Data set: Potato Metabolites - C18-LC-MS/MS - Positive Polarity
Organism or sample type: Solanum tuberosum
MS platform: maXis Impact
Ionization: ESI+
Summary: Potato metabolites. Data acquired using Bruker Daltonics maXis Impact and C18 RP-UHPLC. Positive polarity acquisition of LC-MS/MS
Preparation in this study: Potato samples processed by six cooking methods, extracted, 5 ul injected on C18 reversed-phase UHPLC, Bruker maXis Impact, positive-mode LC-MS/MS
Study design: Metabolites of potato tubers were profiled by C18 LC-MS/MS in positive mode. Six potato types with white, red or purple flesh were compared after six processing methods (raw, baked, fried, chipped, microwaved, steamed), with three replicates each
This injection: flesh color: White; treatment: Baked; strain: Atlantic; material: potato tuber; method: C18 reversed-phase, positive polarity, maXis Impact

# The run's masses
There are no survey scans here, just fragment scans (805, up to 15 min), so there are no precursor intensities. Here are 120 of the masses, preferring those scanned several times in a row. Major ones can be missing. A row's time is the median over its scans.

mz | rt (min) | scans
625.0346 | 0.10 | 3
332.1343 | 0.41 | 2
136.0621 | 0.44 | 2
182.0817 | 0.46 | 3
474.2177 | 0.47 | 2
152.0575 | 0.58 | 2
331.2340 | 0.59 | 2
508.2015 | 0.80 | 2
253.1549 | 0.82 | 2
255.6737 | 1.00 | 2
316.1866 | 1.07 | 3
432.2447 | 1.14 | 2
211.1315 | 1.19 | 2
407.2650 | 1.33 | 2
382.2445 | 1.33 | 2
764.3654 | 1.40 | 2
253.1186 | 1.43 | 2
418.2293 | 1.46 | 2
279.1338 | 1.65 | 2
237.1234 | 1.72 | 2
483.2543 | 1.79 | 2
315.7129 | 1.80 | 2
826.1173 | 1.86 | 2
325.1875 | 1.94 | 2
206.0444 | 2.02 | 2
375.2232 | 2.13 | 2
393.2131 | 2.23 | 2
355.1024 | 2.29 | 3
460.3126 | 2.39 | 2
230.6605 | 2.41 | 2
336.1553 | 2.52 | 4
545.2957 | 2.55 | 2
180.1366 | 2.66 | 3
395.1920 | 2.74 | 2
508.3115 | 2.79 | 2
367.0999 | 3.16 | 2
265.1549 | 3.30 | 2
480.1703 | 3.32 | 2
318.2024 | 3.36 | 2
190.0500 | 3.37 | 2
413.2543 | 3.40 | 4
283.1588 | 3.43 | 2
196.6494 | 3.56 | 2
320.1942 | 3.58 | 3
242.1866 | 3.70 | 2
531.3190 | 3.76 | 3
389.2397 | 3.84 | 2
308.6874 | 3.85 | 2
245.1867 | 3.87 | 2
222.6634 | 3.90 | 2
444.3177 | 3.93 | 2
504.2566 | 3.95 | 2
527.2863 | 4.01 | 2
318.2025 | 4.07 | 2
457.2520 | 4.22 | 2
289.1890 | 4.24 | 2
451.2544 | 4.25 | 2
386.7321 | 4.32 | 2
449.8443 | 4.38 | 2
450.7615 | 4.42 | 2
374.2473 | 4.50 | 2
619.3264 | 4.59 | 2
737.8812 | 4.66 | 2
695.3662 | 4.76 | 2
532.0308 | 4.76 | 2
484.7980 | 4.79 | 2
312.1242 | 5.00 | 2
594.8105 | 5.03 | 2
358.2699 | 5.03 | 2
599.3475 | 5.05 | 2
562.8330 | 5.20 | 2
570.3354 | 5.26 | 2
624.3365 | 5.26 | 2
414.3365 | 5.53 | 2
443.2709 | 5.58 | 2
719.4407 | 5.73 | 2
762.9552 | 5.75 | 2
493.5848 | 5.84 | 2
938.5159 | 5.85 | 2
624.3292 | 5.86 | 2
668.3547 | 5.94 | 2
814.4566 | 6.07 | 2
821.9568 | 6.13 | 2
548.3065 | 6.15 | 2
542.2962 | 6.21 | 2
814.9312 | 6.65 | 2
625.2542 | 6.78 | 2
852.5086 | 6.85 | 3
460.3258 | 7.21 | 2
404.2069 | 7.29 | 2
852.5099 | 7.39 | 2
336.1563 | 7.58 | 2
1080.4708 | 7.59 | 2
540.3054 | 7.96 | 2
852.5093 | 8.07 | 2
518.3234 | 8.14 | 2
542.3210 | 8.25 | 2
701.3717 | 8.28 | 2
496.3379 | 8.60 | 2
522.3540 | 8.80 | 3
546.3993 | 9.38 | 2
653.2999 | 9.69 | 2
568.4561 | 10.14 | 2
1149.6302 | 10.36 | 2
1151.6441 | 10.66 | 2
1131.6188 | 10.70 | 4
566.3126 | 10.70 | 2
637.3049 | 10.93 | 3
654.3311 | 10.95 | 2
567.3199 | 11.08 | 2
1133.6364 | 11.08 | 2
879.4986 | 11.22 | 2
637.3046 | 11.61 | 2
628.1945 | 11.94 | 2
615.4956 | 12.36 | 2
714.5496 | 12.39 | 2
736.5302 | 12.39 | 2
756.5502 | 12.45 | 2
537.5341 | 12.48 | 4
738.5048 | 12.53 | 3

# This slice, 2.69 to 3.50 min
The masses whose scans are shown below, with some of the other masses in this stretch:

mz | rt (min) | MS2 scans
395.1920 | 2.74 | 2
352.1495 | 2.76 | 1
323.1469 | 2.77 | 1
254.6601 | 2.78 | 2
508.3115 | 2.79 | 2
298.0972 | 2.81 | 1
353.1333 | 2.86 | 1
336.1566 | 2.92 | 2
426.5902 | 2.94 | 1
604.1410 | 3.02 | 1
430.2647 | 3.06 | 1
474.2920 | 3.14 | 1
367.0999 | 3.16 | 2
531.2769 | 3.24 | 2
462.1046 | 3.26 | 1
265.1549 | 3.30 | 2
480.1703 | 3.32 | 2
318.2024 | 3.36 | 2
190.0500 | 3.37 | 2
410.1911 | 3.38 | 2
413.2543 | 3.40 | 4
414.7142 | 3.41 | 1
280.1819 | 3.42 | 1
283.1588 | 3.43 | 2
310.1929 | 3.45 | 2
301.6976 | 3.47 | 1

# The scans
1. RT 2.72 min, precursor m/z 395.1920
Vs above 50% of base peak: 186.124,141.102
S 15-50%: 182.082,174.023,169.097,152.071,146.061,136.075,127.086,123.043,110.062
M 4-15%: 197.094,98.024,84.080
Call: Best ion formula, uncertain: C18H27N4O6+. Estimated probability 0.56.
Fragment ions:
m/z 84.080 C5H10N+
m/z 98.024 C4H4NO2+
m/z 127.086 C6H11N2O+
m/z 136.075 C8H10NO+
m/z 141.102 C7H13N2O+
m/z 146.061 C9H8NO+
m/z 152.071 C8H10NO2+
m/z 169.097 C8H13N2O2+
m/z 182.082 C9H12NO3+
m/z 186.124 C8H16N3O2+
m/z 197.094 C9H13N2O3+ (C9H14N2O3 lost)
Possible structures for C18H26N4O6 [M+H]+ (probability):
Asn-Val-Tyr, CC(C)C(NC(=O)C(N)CC(N)=O)C(=O)NC(Cc1ccc(O)cc1)C(=O)O (0.19)
Val-Asn-Tyr, CC(C)C(N)C(=O)NC(CC(N)=O)C(=O)NC(Cc1ccc(O)cc1)C(=O)O (0.10)
other (0.71)

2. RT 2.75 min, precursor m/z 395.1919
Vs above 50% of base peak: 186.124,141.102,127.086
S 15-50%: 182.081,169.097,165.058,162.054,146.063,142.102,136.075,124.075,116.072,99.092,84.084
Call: Best ion formula, uncertain: C18H27N4O6+. Estimated probability 0.56.
Fragment ions:
m/z 99.092 C5H11N2+
m/z 124.075 C7H10NO+
m/z 127.086 C6H11N2O+
m/z 141.102 C7H13N2O+
m/z 162.054 C9H8NO2+
m/z 169.097 C8H13N2O2+
m/z 182.081 C9H12NO3+
m/z 186.124 C8H16N3O2+
Possible structures for C18H26N4O6 [M+H]+ (probability):
Asn-Val-Tyr, CC(C)C(NC(=O)C(N)CC(N)=O)C(=O)NC(Cc1ccc(O)cc1)C(=O)O (0.15)
Val-Asn-Tyr, CC(C)C(N)C(=O)NC(CC(N)=O)C(=O)NC(Cc1ccc(O)cc1)C(=O)O (0.05)
other (0.80)

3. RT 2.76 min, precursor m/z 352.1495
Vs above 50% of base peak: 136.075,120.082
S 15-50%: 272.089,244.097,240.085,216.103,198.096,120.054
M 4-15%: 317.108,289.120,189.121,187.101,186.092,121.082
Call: Unassigned.

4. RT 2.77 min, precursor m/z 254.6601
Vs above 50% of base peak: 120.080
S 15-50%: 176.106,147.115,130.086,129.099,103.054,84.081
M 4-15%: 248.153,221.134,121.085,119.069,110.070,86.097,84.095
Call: Not annotated.

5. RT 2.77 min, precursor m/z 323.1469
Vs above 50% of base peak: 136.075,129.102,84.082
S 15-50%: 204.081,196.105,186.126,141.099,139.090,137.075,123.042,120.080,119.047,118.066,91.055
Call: Small ions: 118.066 C8H8N+, 91.055 C7H7+, 84.082 C5H10N+. Commonly read as 91.055 (benzyl or tropylium), 84.082 (lysine or pipecolate immonium), though other structures fit.

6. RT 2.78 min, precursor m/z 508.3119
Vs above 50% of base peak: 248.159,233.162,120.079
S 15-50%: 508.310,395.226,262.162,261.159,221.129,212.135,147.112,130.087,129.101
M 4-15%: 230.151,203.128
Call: Likely formula C25H41N5O6 ([M+H]+, ion C25H42N5O6+). Estimated probability 0.94.
Fragment ions:
m/z 130.087 C6H12NO2+
m/z 147.112 C6H15N2O2+
m/z 212.135 C5H18N5O4+
m/z 221.129 C12H17N2O2+
m/z 248.159 C10H22N3O4+
m/z 261.159 C15H21N2O2+
m/z 395.226 C19H31N4O5+ (C6H11NO lost)
m/z 508.310 C25H42N5O6+ precursor
Possible structures for C25H41N5O6 [M+H]+ (probability):
CCC(C)C(N)C(=O)NC(Cc1ccccc1)C(=O)NC(C(=O)NC(CCCCN)C(=O)O)C(C)O (in silico) (0.12)
other (0.88)

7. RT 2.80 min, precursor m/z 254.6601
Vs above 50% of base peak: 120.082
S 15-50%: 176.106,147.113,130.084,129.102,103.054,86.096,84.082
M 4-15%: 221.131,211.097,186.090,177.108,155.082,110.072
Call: No annotation.

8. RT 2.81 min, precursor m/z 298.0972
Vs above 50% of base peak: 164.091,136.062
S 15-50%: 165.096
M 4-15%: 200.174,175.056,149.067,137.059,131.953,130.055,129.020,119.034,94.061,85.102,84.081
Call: Best ion formula, uncertain: C11H16N5O3S+. A better scan would help confirm this. Estimated probability 0.76.
Fragment ions:
m/z 84.081 C5H10N+
m/z 85.102 C6H13+
m/z 136.062 C5H6N5+ (C6H10O3S lost)
m/z 137.059 C8H9O2+ (C3H7N5OS lost)

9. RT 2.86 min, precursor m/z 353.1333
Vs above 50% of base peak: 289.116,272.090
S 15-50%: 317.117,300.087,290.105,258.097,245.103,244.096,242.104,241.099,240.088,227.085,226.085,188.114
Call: Best ion formula, uncertain: C16H21N2O7+. The call may need more than this one scan. Estimated probability 0.66.
Fragment ions:
m/z 226.085 C14H12NO2+
m/z 240.088 C11H14NO5+ (C5H7NO2 lost)
m/z 241.099 C14H13N2O2+
m/z 242.104 C11H16NO5+ (C5H5NO2 lost)
m/z 244.096 C14H14NO3+ (C2H7NO4 lost)
m/z 245.103 C11H17O6+ (C5H4N2O lost)
m/z 258.097 C11H16NO6+ (C5H5NO lost)
m/z 272.090 C15H14NO4+
m/z 289.116 C15H17N2O4+ (CH2O2 + H2O lost)
m/z 290.105 C15H16NO5+ (CH5NO2 lost)
m/z 300.087 C16H14NO5+ (2 H2O + NH3 lost)

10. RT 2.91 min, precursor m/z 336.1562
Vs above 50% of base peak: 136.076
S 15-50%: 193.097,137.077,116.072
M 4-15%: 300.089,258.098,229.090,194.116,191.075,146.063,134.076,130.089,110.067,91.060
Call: Small ions: 116.072 C5H10NO2+.

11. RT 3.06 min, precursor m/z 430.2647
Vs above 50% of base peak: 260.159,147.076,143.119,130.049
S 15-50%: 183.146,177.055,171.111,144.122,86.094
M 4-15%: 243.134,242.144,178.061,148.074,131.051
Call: Small ions: 147.076 C5H11N2O3+, 143.119 C7H15N2O+.

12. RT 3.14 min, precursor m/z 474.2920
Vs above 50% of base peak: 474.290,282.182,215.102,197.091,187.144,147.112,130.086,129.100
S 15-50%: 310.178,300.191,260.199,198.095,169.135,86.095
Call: Likely formula C21H39N5O7 ([M+H]+, ion C21H40N5O7+). Estimated probability 0.94.
Fragment ions:
m/z 86.095 C5H12N+
m/z 130.086 C6H12NO2+
m/z 169.135 C9H17N2O+
m/z 187.144 C9H19N2O2+
m/z 197.091 C9H13N2O3+
m/z 215.102 C9H15N2O4+
m/z 282.182 C14H24N3O3+ (C7H16N2O4 lost)
m/z 300.191 C14H26N3O4+ (C7H14N2O3 lost)
m/z 474.290 C21H40N5O7+ precursor
Possible structures for C21H39N5O7 [M+H]+ (probability):
CC(=O)NC(C)C(=O)NC(C(=O)NC(CC(C)C)C(=O)NC(CCCCN)C(=O)O)C(C)O (in silico) (0.13)
other (0.87)

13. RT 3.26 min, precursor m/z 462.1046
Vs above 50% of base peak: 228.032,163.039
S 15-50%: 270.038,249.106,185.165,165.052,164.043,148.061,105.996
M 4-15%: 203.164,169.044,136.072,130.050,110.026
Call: Small ions: 130.050 C5H8NO3+.

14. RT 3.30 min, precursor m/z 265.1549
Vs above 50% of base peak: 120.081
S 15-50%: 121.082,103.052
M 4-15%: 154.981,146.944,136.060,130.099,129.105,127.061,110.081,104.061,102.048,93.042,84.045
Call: Likely formula C14H20N2O3 ([M+H]+, ion C14H21N2O3+). Estimated probability 0.88.
Fragment ions:
m/z 84.045 C4H6NO+ (C10H15NO2 lost)
m/z 103.052 C3H7N2O2+ (C11H14O lost)

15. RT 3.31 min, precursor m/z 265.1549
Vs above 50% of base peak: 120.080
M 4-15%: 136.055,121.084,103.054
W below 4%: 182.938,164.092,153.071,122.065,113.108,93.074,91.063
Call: Likely formula C14H20N2O3 ([M+H]+, ion C14H21N2O3+). Estimated probability 0.98.
Fragment ions:
m/z 103.054 C8H7+ (C6H14N2O3 lost)

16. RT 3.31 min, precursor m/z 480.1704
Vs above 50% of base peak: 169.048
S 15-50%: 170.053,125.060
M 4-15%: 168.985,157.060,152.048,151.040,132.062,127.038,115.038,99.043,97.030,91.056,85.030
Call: Likely formula C19H26O13 ([M+NH4]+, ion C19H30NO13+). Estimated probability 0.78.
Fragment ions:
m/z 99.043 C5H7O2+
m/z 115.038 C5H7O3+
m/z 125.060 C7H9O2+
m/z 127.038 C6H7O3+
m/z 151.040 C8H7O3+
m/z 152.048 C11H6N+
m/z 169.048 C8H9O4+

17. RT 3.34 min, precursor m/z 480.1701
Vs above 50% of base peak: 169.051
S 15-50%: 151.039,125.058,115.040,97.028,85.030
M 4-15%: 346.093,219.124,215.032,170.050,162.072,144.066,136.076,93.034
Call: Likely formula C19H26O13 ([M+NH4]+, ion C19H30NO13+). Estimated probability 0.96.
Fragment ions:
m/z 85.030 C4H5O2+
m/z 93.034 C6H5O+
m/z 97.028 C5H5O2+
m/z 115.040 C5H7O3+
m/z 151.039 C8H7O3+
m/z 169.051 C8H9O4+
m/z 219.124 C10H19O5+
m/z 346.093 C17H16NO7+

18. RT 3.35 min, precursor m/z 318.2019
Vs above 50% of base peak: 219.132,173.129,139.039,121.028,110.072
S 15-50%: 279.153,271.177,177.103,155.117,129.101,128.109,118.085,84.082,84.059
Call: Small ions: 118.085 C5H12NO2+, 84.082 C5H10N+. Commonly read as 84.082 (lysine or pipecolate immonium), though other structures fit.

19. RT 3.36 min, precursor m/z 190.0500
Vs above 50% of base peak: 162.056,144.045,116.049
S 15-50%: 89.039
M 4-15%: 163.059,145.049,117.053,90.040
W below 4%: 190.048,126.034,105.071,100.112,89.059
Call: Likely Kynurenic acid, O=C(O)c1cc(=O)c2ccccc2[nH]1 (C10H7NO3, [M+H]+). Estimated probability 0.76. Class: Quinolines and derivatives.
Fragment ions:
m/z 89.039 C7H5+ (C3H3NO3 lost)
m/z 116.049 C8H6N+ (C2H2O3 lost)
m/z 144.045 C9H6NO+ (CH2O2 lost)
m/z 162.056 C9H8NO2+ (CO lost)
m/z 190.048 C10H8NO3+ precursor
Possible structures for C10H7NO3 [M+H]+ (probability):
Kynurenic acid, O=C(O)c1cc(=O)c2ccccc2[nH]1 (0.76)
8-hydroxy-2-quinolinecarboxylic acid, O=C(O)c1ccc2cccc(O)c2n1 (0.05)
other (0.19)

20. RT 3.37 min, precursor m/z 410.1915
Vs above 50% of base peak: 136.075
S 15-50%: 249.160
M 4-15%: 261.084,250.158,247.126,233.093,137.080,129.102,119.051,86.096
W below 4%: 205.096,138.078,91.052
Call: Best ion formula, uncertain: C19H28N3O7+. Estimated probability 0.58.
Fragment ions:
m/z 86.096 C5H12N+
m/z 136.075 C8H10NO+
m/z 233.093 C12H13N2O3+ (C7H15NO4 lost)
m/z 249.160 C14H21N2O2+ (C5H7NO5 lost)
m/z 250.158 C18H20N+
Possible structures for C19H27N3O7 [M+H]+ (probability):
Tyr-Leu-Asp, CC(C)CC(NC(=O)C(N)Cc1ccc(O)cc1)C(=O)NC(CC(=O)O)C(=O)O (0.19)
Tyr-Asp-Leu, CC(C)CC(NC(=O)C(CC(=O)O)NC(=O)C(N)Cc1ccc(O)cc1)C(=O)O (0.08)
Leu-Tyr-Asp, CC(C)CC(N)C(=O)NC(Cc1ccc(O)cc1)C(=O)NC(CC(=O)O)C(=O)O (0.06)
Tyr-Ile-Asp, CCC(C)C(NC(=O)C(N)Cc1ccc(O)cc1)C(=O)NC(CC(=O)O)C(=O)O (0.06)
Tyr-Asp-Ile, CCC(C)C(NC(=O)C(CC(=O)O)NC(=O)C(N)Cc1ccc(O)cc1)C(=O)O (0.05)
other (0.56)

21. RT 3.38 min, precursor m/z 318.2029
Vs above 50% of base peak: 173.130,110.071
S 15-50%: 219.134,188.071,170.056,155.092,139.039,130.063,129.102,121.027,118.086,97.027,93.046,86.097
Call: Best ion formula, uncertain: C14H28N3O5+. The call may need more than this one scan. Estimated probability 0.58.
Fragment ions:
m/z 86.097 C5H12N+
m/z 93.046 C5H5N2+
m/z 110.071 C5H8N3+
m/z 118.086 C5H12NO2+
m/z 139.039 C7H7O3+
m/z 170.056 C6H8N3O3+
m/z 173.130 C8H17N2O2+ (C6H11NO3 lost)
m/z 219.134 C9H19N2O4+ (C5H9NO lost)

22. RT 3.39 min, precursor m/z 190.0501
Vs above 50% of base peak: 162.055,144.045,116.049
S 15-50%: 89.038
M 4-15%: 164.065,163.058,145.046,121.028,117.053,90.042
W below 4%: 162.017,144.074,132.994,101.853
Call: Likely Kynurenic acid, O=C(O)c1cc(=O)c2ccccc2[nH]1 (C10H7NO3, [M+H]+). Estimated probability 0.75.
Fragment ions:
m/z 89.038 C7H5+ (C3H3NO3 lost)
m/z 116.049 C8H6N+ (C2H2O3 lost)
m/z 121.028 C7H5O2+ (C3H3NO lost)
m/z 144.045 C9H6NO+ (CH2O2 lost)
m/z 162.055 C9H8NO2+ (CO lost)
Possible structures for C10H7NO3 [M+H]+ (probability):
Kynurenic acid, O=C(O)c1cc(=O)c2ccccc2[nH]1 (0.75)
8-hydroxy-2-quinolinecarboxylic acid, O=C(O)c1ccc2cccc(O)c2n1 (0.05)
other (0.20)

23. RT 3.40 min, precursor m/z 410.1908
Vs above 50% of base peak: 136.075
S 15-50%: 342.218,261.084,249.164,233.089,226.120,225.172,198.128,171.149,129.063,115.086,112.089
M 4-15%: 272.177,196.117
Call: Best ion formula, uncertain: C19H28N3O7+. A better scan would help confirm this. Estimated probability 0.61.
Fragment ions:
m/z 115.086 C5H11N2O+
m/z 136.075 C8H10NO+
m/z 171.149 C9H19N2O+
m/z 196.117 C7H18NO5+
m/z 198.128 C14H16N+
m/z 272.177 C16H22N3O+ (C3H6O6 lost)

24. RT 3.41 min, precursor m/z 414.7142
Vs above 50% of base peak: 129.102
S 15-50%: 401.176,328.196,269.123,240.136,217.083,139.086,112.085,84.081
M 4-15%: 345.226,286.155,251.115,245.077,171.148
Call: Small ions: 84.081 C5H10N+. Commonly read as 84.081 (lysine or pipecolate immonium), though other structures fit.

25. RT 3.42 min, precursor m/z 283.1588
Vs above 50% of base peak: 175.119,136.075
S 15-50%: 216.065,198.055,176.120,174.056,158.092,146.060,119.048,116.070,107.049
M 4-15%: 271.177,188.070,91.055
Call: Small ions: 116.070 C5H10NO2+, 91.055 C7H7+.

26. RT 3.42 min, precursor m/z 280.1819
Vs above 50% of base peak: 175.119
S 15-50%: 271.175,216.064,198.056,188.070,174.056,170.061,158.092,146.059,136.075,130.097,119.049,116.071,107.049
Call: Not annotated.

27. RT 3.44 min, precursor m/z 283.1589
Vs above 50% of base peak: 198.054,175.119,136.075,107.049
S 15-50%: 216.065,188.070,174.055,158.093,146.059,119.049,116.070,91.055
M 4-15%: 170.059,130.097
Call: Small ions: 116.070 C5H10NO2+, 91.055 C7H7+. Commonly read as 91.055 (benzyl or tropylium), though other structures fit.

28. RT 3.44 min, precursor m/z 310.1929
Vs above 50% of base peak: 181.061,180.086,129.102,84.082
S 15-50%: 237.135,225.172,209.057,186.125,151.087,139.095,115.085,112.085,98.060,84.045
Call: Small ions: 115.085 C5H11N2O+, 84.082 C5H10N+, 84.045 C4H6NO+. Commonly read as 84.082 (lysine or pipecolate immonium), 84.045 (glutamate or glutamine fragment), though other structures fit.

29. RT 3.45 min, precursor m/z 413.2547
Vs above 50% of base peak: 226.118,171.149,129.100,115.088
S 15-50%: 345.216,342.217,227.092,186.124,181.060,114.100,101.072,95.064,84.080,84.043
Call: Small ions: 115.088 C5H11N2O+, 101.072 C4H9N2O+, 84.080 C5H10N+. Commonly read as 84.080 (lysine or pipecolate immonium), though other structures fit.

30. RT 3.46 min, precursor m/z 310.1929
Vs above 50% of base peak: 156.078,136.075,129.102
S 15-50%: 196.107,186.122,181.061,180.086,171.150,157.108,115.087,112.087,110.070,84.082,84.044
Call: Small ions: 115.087 C5H11N2O+, 84.082 C5H10N+. Commonly read as 84.082 (lysine or pipecolate immonium), though other structures fit.

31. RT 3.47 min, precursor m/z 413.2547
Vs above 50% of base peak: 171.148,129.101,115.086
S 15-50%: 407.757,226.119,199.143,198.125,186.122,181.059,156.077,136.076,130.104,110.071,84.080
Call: Small ions: 115.086 C5H11N2O+, 84.080 C5H10N+. Commonly read as 84.080 (lysine or pipecolate immonium), though other structures fit.

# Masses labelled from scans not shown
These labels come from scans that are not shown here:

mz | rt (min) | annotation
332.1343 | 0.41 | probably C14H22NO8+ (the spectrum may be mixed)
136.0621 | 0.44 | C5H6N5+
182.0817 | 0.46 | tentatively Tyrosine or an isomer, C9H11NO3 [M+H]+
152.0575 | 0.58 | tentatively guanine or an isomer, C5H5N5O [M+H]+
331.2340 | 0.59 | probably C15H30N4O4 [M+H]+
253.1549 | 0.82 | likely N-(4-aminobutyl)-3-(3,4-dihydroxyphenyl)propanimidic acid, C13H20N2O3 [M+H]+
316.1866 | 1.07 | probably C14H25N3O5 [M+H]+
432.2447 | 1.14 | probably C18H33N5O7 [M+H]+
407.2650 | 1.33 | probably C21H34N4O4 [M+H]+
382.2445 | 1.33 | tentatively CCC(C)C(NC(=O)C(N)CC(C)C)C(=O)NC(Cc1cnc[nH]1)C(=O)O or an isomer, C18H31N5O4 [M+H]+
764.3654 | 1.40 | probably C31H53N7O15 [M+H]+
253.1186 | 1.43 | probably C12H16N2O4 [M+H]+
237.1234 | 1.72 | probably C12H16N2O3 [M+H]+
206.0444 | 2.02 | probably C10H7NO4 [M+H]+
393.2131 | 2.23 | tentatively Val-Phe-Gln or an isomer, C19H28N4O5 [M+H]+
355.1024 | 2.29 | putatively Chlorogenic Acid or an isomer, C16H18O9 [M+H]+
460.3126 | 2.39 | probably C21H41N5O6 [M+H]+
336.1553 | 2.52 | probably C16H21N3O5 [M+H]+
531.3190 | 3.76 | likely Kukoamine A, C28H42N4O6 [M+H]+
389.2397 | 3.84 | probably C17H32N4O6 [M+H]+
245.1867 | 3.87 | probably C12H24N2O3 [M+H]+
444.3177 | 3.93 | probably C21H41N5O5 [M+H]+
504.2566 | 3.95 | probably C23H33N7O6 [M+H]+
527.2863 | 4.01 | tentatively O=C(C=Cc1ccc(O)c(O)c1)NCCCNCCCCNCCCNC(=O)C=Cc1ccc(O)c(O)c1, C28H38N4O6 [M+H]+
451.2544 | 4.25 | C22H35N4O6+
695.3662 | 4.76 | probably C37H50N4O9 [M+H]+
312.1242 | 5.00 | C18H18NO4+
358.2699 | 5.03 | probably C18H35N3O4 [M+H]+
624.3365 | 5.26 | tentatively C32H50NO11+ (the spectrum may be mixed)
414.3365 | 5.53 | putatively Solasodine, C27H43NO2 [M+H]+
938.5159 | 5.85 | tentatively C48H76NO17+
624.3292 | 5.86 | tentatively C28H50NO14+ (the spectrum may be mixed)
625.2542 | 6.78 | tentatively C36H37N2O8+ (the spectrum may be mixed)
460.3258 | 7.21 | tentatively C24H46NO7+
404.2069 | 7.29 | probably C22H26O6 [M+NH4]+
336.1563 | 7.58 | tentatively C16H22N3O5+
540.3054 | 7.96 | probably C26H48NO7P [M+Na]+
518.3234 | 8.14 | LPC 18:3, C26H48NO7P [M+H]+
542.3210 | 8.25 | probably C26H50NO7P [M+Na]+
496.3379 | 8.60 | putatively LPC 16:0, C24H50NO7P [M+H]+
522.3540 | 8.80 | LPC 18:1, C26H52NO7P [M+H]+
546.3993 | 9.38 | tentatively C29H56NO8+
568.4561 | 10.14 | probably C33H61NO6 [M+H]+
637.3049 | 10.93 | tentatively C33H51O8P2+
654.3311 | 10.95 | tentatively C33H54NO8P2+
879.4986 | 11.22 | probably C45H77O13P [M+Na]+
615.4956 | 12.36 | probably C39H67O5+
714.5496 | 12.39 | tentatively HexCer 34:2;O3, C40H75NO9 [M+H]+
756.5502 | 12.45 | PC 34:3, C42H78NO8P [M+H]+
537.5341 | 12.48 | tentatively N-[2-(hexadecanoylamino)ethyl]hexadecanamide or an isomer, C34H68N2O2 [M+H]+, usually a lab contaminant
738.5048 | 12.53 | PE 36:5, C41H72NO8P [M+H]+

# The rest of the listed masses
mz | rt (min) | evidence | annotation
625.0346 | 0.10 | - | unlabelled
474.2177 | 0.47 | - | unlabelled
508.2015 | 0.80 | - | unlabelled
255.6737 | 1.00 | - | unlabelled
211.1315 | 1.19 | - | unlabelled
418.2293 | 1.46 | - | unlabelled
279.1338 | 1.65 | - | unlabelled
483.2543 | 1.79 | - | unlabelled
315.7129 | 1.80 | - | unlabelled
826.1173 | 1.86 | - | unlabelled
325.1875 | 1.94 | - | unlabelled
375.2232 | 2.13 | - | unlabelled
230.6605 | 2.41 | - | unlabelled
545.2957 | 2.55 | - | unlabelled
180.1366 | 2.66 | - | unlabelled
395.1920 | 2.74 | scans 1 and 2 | tentatively C18H27N4O6+
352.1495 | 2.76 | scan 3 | unlabelled
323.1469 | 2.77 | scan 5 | unlabelled
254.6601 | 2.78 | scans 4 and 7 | unlabelled
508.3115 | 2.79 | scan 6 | probably C25H41N5O6 [M+H]+
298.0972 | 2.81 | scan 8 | tentatively C11H16N5O3S+
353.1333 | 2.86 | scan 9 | tentatively C16H21N2O7+
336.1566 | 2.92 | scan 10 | unlabelled
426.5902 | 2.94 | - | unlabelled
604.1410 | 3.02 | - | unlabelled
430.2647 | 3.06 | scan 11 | unlabelled
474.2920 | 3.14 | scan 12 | probably C21H39N5O7 [M+H]+
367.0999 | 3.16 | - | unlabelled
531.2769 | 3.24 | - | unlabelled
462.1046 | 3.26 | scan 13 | unlabelled
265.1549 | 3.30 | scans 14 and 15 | probably C14H20N2O3 [M+H]+
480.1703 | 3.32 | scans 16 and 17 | probably C19H26O13 [M+NH4]+
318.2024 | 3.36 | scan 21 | tentatively C14H28N3O5+
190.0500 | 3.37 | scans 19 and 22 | likely Kynurenic acid, C10H7NO3 [M+H]+
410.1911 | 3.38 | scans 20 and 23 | tentatively C19H28N3O7+
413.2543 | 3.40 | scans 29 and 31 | unlabelled
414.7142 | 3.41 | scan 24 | unlabelled
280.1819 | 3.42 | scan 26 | unlabelled
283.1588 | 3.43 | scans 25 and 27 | unlabelled
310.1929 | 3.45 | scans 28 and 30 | unlabelled
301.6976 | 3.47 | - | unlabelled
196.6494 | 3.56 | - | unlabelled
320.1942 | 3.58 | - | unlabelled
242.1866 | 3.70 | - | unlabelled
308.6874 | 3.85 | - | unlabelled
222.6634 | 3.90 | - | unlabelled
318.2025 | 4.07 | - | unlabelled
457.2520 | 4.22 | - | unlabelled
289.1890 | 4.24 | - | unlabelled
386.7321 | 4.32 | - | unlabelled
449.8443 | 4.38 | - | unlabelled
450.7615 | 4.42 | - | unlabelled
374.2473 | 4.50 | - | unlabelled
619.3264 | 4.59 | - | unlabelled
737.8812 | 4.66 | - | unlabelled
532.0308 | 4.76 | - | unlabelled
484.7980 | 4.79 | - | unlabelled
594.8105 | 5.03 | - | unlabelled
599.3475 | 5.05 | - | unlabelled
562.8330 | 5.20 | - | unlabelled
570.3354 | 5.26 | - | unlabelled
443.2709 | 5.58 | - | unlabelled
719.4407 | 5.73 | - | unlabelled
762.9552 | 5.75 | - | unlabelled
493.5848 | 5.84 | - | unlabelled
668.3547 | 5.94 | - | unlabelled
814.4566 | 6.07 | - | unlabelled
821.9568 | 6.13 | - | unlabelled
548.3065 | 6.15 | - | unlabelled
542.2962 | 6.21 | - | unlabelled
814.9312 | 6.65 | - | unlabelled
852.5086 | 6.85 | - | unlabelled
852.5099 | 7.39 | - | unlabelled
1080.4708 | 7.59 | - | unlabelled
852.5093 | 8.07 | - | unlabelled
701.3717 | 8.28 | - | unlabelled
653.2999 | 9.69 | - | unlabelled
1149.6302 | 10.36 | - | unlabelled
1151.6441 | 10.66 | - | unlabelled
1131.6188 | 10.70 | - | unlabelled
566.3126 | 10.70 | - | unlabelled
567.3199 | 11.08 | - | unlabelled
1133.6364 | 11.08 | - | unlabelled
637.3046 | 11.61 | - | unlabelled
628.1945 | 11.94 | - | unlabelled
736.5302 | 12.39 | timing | probably [M+Na]+ of the molecule that gives 714.5496 (tentatively HexCer 34:2;O3)

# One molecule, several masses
- At 12.39 min, 2 masses probably come from one molecule, tentatively HexCer 34:2;O3 (C40H75NO9): 714.5496 [M+H]+ and 736.5302 [M+Na]+.